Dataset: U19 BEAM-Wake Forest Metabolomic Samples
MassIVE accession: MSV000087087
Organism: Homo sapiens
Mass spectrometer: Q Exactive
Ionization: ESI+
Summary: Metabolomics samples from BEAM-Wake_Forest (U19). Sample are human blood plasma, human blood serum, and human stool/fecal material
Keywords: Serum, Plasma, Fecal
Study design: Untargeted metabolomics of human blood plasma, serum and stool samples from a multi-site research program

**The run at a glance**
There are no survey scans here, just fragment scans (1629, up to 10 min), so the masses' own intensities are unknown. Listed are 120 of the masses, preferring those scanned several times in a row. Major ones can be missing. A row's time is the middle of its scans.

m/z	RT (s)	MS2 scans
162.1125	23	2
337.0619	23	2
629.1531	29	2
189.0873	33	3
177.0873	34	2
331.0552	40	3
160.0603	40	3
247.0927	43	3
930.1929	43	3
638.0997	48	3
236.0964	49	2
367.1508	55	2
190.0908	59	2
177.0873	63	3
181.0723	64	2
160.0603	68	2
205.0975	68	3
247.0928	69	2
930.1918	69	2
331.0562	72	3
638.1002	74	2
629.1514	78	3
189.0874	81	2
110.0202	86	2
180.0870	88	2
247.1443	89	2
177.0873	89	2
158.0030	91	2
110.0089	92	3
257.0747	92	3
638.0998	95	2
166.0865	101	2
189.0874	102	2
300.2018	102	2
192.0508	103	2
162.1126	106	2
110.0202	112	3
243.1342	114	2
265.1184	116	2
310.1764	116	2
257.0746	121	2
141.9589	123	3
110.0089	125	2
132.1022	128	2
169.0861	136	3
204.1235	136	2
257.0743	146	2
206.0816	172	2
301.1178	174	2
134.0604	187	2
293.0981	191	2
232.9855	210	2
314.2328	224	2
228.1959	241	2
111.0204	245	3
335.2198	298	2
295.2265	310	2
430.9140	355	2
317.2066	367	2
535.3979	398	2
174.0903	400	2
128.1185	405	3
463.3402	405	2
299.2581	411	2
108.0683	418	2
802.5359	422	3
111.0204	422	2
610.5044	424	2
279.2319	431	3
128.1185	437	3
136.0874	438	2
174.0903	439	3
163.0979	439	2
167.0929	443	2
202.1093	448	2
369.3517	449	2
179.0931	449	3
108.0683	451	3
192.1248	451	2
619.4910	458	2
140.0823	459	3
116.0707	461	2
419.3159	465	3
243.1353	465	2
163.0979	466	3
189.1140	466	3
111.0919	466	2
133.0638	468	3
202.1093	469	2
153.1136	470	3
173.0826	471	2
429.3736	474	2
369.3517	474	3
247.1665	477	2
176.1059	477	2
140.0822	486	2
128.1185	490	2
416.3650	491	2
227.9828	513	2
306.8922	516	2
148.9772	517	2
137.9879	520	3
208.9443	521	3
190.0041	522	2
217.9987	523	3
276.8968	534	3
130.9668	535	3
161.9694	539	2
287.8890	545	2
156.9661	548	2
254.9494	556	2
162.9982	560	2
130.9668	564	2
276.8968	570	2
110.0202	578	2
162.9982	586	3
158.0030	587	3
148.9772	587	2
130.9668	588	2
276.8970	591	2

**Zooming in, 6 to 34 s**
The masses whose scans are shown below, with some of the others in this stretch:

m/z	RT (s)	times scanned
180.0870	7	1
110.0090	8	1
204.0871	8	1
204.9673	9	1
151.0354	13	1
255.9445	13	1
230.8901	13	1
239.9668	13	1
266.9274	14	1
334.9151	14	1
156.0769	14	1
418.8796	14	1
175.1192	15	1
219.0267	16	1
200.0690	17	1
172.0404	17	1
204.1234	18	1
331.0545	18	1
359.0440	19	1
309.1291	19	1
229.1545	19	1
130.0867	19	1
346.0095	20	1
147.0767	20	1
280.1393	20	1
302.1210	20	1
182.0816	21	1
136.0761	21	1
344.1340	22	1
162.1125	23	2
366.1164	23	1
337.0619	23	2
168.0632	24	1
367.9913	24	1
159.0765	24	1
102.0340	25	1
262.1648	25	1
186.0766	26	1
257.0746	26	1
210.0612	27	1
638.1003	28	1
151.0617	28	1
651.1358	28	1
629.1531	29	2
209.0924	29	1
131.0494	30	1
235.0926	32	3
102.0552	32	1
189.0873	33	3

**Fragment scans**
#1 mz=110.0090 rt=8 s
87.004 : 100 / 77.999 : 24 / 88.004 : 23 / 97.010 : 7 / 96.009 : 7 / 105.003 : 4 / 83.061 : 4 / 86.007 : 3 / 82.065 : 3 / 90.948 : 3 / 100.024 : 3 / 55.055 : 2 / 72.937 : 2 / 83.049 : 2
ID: Reads as magnesium adduct ion (MgC3H4NO2+). Confidence 0.94.

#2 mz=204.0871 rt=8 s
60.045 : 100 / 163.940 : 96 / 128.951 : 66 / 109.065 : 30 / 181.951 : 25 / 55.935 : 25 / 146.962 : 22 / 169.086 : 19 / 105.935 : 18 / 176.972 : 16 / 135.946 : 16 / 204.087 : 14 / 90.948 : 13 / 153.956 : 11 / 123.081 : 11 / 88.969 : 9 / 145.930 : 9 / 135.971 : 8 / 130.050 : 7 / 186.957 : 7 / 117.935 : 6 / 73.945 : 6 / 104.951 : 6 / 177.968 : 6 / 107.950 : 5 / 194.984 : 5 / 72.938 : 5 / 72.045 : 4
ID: The ion is C8H14NO5+. This scan alone may not settle the call. Much of the strong signal is not assigned to this ion.

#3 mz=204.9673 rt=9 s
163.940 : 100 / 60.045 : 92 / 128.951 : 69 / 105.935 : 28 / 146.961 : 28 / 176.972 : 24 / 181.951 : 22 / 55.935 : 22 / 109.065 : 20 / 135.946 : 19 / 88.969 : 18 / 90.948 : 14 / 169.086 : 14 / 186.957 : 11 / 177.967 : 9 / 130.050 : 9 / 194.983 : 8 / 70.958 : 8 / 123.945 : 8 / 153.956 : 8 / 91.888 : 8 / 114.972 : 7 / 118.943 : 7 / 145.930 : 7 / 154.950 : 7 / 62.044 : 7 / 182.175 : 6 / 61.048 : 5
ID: Likely inorganic or metal-containing ion. Confidence 0.80.

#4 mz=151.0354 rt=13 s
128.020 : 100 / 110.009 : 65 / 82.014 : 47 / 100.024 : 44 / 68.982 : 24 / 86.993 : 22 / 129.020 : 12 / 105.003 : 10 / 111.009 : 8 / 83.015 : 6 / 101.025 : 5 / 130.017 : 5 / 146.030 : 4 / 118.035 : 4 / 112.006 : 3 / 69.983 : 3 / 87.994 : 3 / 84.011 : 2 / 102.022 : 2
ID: Reads as magnesium adduct ion (MgC5H7N2O2+). Confidence 0.79.

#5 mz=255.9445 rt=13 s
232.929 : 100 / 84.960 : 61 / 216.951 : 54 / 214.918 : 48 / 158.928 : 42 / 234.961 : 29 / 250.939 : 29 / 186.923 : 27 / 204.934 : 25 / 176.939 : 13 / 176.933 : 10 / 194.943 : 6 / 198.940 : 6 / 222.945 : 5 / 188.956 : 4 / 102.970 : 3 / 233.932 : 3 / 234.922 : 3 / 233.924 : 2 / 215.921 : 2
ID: Likely inorganic or metal-containing ion. Confidence 0.80.

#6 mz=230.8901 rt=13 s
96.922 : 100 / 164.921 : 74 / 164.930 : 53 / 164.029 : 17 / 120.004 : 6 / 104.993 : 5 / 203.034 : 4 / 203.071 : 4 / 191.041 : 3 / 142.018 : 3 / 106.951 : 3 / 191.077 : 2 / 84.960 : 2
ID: Likely inorganic or metal-containing ion. This scan alone may not settle the call. Confidence 0.78.

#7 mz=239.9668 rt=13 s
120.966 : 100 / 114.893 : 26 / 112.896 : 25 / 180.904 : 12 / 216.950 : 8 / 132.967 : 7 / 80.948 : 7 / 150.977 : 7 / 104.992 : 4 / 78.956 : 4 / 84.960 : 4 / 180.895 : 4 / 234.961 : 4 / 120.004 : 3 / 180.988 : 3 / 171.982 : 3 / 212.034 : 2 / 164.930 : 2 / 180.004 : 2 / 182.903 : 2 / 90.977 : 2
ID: Likely inorganic or metal-containing ion. Confidence 0.80.

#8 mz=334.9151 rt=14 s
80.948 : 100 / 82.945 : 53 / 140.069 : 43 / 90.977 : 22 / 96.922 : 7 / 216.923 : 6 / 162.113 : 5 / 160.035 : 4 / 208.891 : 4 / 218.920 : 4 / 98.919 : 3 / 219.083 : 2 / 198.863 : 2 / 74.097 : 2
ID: Likely inorganic or metal-containing ion. Confidence 0.80.

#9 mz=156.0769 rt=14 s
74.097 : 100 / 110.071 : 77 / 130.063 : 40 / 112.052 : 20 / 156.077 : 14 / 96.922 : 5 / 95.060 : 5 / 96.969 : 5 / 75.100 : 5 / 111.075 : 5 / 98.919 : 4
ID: The ion is C6H10N3O2+.

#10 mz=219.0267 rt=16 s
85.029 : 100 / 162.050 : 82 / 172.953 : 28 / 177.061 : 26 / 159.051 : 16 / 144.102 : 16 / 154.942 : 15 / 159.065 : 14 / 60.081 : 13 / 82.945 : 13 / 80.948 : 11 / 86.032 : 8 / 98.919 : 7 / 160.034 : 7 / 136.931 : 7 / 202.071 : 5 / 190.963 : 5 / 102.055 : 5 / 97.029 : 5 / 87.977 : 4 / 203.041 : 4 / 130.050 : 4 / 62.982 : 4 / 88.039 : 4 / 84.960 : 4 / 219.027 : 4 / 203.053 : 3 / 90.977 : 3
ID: Tentative composition C6H12KO6+. This scan alone may not settle the call. Much of the strong signal is not assigned to this ion.

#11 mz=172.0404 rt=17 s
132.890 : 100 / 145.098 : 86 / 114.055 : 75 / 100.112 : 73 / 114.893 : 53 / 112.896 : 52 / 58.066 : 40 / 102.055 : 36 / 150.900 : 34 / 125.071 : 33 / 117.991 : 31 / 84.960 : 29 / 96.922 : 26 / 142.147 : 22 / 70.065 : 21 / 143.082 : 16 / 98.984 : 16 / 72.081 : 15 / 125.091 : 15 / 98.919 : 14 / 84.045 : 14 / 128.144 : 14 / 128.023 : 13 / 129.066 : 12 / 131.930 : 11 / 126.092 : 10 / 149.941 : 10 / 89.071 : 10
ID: The ion is C5H11NNaO2S+. This ion alone may not settle the call. Much of the strong signal is not assigned to this ion.

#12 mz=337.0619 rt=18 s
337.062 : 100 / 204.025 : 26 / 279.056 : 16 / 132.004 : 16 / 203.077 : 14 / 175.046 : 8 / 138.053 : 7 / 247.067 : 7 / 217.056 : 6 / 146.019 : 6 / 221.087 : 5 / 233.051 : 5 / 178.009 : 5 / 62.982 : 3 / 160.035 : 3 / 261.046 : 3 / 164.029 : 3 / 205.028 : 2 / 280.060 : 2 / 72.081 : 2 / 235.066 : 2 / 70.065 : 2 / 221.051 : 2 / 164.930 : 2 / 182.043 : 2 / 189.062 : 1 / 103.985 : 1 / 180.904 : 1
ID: Low-mass fragments fit 72.081 C4H10N+, 70.065 C4H8N+.

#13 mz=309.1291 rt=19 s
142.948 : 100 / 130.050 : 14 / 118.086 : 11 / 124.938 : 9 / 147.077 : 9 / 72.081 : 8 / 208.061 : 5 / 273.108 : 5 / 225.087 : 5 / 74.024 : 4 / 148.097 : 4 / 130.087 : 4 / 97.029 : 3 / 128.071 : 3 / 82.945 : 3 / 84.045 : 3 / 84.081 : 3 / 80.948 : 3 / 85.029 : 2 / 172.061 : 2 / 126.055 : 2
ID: The ion is C11H21N2O8+. This scan alone may not settle the call. Much of the strong signal is not assigned to this ion.

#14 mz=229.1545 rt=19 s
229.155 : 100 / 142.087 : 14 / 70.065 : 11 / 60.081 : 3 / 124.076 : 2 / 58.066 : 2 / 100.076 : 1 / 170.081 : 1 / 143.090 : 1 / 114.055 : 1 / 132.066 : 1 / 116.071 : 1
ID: [M]+ of C11H21N2O3, probably Tmap, CC(C(=O)N1CCCC1C(=O)[O-])[N+](C)(C)C. Confidence 0.71. Likely class: Carboxylic acids and derivatives.
Assigned peaks:
  58.066 = C3H8N+
  60.081 = C3H10N+ protonated trimethylamine
  70.065 = C4H8N+ pyrrolinium (proline/pyrrolidine immonium)
  100.076 = C5H10NO+
  114.055 = C5H8NO2+
  116.071 = C5H10NO2+
  124.076 = C7H10NO+
  132.066 = C5H10NO3+ (C6H11N lost)
  142.087 = C7H12NO2+ (C4H9NO lost)
  170.081 = C8H12NO3+ (C3H9N lost)
  229.155 = precursor
Structure candidates for C11H20N2O3 [M]+, most likely first:
  Tmap, CC(C(=O)N1CCCC1C(=O)[O-])[N+](C)(C)C: 0.71
  none of these: 0.29

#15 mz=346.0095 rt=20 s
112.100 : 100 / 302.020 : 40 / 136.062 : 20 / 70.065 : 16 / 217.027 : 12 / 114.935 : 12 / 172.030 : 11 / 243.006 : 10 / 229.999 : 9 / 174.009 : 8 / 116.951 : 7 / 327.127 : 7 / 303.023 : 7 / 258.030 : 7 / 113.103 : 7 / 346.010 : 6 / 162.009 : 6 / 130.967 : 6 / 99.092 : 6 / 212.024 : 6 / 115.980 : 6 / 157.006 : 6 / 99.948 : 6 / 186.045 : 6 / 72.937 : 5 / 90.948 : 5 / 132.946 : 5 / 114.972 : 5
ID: Reads as iron adduct ion (FeC10H14N2O8+). Confidence 0.56.

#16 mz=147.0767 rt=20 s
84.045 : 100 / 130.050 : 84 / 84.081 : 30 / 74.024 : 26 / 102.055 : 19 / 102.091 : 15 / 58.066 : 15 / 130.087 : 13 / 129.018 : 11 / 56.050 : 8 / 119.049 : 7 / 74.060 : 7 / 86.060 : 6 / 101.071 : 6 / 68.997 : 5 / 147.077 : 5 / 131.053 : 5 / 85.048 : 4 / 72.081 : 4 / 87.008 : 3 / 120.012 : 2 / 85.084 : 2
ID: [M+H]+ of C5H10N2O3, probably Glutamine, NC(=O)CCC(N)C(=O)O. Confidence 0.87. Likely class: Carboxylic acids and derivatives.
Assigned peaks:
  56.050 = C3H6N+ (C2H5NO3 lost)
  58.066 = C3H8N+ (C2H3NO3 lost)
  68.997 = C3HO2+
  74.024 = C2H4NO2+ (C3H7NO lost)
  74.060 = C3H8NO+ (C2H3NO2 lost)
  84.045 = C4H6NO+ (CH5NO2 lost)
  86.060 = C4H8NO+ (CH3NO2 lost)
  101.071 = C4H9N2O+ (CH2O2 lost)
  102.055 = C4H8NO2+ (CH3NO lost)
  130.050 = C5H8NO3+ (NH3 lost)
  147.077 = precursor
Structure candidates for C5H10N2O3 [M+H]+, most likely first:
  Glutamine, NC(=O)CCC(N)C(=O)O: 0.87
  none of these: 0.13

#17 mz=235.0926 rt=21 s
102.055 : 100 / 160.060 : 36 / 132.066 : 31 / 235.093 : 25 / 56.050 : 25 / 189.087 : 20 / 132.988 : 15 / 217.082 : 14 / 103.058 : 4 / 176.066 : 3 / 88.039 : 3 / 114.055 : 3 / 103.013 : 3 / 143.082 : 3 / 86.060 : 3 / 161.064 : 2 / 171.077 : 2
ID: [M+H]+ of C8H14N2O6, probably Ethylenediaminetriacetic acid, O=C(O)CNCCN(CC(=O)O)CC(=O)O. Confidence 0.71.
Assigned peaks:
  56.050 = C3H6N+
  102.055 = C4H8NO2+ (piece *CCNCC(=O)O)
  132.066 = C5H10NO3+
  132.988 = C2HN2O5+
  160.060 = C6H10NO4+ (piece *CCN(CC(=O)O)CC(=O)O)
  189.087 = C7H13N2O4+ (CH2O2 lost)
  217.082 = C8H13N2O5+ (H2O lost)
  235.093 = precursor
Structure candidates for C8H14N2O6 [M+H]+, most likely first:
  Ethylenediaminetriacetic acid, O=C(O)CNCCN(CC(=O)O)CC(=O)O: 0.71
  none of these: 0.29

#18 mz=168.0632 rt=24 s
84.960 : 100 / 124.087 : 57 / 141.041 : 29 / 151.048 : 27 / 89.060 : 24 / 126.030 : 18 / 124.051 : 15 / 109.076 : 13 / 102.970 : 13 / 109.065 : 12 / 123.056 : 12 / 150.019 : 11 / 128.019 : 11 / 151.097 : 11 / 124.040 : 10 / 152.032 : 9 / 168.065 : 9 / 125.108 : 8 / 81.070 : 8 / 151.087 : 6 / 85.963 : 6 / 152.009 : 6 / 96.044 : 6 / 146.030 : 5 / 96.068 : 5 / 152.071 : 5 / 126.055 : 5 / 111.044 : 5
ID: The ion is C6H11NNaO3+. This ion alone may not settle the call. Much of the strong signal is not assigned to this ion.

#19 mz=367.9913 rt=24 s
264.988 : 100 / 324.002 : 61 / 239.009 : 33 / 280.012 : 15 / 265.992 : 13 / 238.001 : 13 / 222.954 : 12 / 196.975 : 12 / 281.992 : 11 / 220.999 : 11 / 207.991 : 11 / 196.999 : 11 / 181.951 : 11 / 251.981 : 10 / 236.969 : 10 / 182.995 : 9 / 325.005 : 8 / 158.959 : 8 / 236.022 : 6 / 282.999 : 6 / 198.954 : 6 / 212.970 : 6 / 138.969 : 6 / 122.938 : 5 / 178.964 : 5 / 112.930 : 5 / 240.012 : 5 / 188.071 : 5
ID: Likely metal adduct ion. Confidence 0.78.

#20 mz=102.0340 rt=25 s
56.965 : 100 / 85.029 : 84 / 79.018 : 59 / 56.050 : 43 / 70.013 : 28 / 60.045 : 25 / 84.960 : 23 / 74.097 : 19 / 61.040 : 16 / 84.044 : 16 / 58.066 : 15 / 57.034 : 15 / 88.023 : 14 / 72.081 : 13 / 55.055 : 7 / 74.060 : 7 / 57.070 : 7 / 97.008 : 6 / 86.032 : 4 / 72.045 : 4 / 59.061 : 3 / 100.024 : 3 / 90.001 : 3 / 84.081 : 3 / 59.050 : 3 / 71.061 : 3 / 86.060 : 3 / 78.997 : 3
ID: No confident match or formula.

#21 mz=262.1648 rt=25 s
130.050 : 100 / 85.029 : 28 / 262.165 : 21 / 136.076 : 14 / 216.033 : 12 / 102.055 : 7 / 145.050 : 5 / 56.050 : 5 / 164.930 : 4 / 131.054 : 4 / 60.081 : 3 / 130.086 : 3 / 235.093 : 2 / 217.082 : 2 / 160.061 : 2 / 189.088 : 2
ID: Likely formula C12H23NO5 ([M+H]+, ion C12H24NO5+). This scan alone may not settle the call. Confidence 0.73.
Assigned peaks:
  56.050 = C3H6N+
  85.029 = C4H5O2+
  102.055 = C4H8NO2+
  130.050 = C5H8NO3+
  136.076 = C8H10NO+
  145.050 = C6H9O4+
  262.165 = precursor

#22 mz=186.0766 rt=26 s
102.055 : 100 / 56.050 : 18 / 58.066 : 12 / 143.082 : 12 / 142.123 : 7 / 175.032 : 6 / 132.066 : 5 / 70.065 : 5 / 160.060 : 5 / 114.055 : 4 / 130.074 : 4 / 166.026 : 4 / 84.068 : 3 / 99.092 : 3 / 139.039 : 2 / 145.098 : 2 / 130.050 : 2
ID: Tentative composition C8H12NO4+. Confidence 0.71.
Assigned peaks:
  56.050 = C3H6N+
  58.066 = C3H8N+
  70.065 = C4H8N+
  102.055 = C4H8NO2+ (C4H4O2 lost)
  114.055 = C5H8NO2+ (C3H4O2 lost)
  132.066 = C5H10NO3+ (C3H2O lost)
  160.060 = C6H10NO4+ (C2H2 lost)

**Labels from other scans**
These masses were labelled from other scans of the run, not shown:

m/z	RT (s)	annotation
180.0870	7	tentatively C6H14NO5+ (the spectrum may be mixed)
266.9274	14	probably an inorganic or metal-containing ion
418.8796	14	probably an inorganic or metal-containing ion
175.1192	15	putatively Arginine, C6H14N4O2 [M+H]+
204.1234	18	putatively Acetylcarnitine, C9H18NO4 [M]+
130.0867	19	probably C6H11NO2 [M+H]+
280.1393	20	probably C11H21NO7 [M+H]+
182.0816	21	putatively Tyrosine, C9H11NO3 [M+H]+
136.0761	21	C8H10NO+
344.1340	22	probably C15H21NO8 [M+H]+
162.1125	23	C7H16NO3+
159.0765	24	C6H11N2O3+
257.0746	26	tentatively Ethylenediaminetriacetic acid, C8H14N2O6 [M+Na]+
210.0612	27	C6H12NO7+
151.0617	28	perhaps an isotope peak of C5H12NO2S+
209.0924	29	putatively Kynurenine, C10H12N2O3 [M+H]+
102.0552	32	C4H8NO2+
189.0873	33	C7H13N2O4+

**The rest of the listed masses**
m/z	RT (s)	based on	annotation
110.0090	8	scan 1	probably a magnesium adduct ion
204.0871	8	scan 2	probably C8H14NO5+ (the spectrum may be mixed)
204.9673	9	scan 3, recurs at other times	probably an inorganic or metal-containing ion (perhaps background, or a peak's tail)
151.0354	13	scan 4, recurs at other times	probably a magnesium adduct ion (perhaps background, or a peak's tail)
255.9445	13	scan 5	probably an inorganic or metal-containing ion
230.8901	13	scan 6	probably an inorganic or metal-containing ion
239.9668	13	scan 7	probably an inorganic or metal-containing ion
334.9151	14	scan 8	probably an inorganic or metal-containing ion
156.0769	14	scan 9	probably C6H10N3O2+
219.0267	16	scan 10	tentatively C6H12KO6+ (the spectrum may be mixed)
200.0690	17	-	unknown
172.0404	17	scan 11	probably C5H11NNaO2S+ (the spectrum may be mixed)
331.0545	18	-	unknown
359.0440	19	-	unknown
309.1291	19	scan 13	probably C11H21N2O8+ (the spectrum may be mixed)
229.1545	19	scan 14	likely Tmap, C11H21N2O3 [M]+
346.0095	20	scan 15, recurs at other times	probably an iron adduct ion (perhaps background, or a peak's tail)
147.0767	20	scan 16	likely Glutamine, C5H10N2O3 [M+H]+
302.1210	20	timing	probably [M+Na]+ of the molecule that gives 280.1393 (C11H21NO7)
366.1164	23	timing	probably [M+Na]+ of the molecule that gives 344.1340 (C15H21NO8)
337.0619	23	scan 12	unknown
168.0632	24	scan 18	probably C6H11NNaO3+ (the spectrum may be mixed)
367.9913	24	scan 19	probably a metal adduct ion
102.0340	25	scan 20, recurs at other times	unknown (perhaps background, or a peak's tail)
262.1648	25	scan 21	probably C12H23NO5 [M+H]+
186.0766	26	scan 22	tentatively C8H12NO4+
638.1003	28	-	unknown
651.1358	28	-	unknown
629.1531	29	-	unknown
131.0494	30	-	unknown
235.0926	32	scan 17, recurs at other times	likely Ethylenediaminetriacetic acid, C8H14N2O6 [M+H]+ (perhaps background, or a peak's tail)

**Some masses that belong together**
- At 20 s, 2 masses probably come from one molecule, C11H21NO7: 280.1393 [M+H]+ and 302.1210 [M+Na]+.
- At 22 s, 2 masses probably come from one molecule, C15H21NO8: 344.1340 [M+H]+ and 366.1164 [M+Na]+.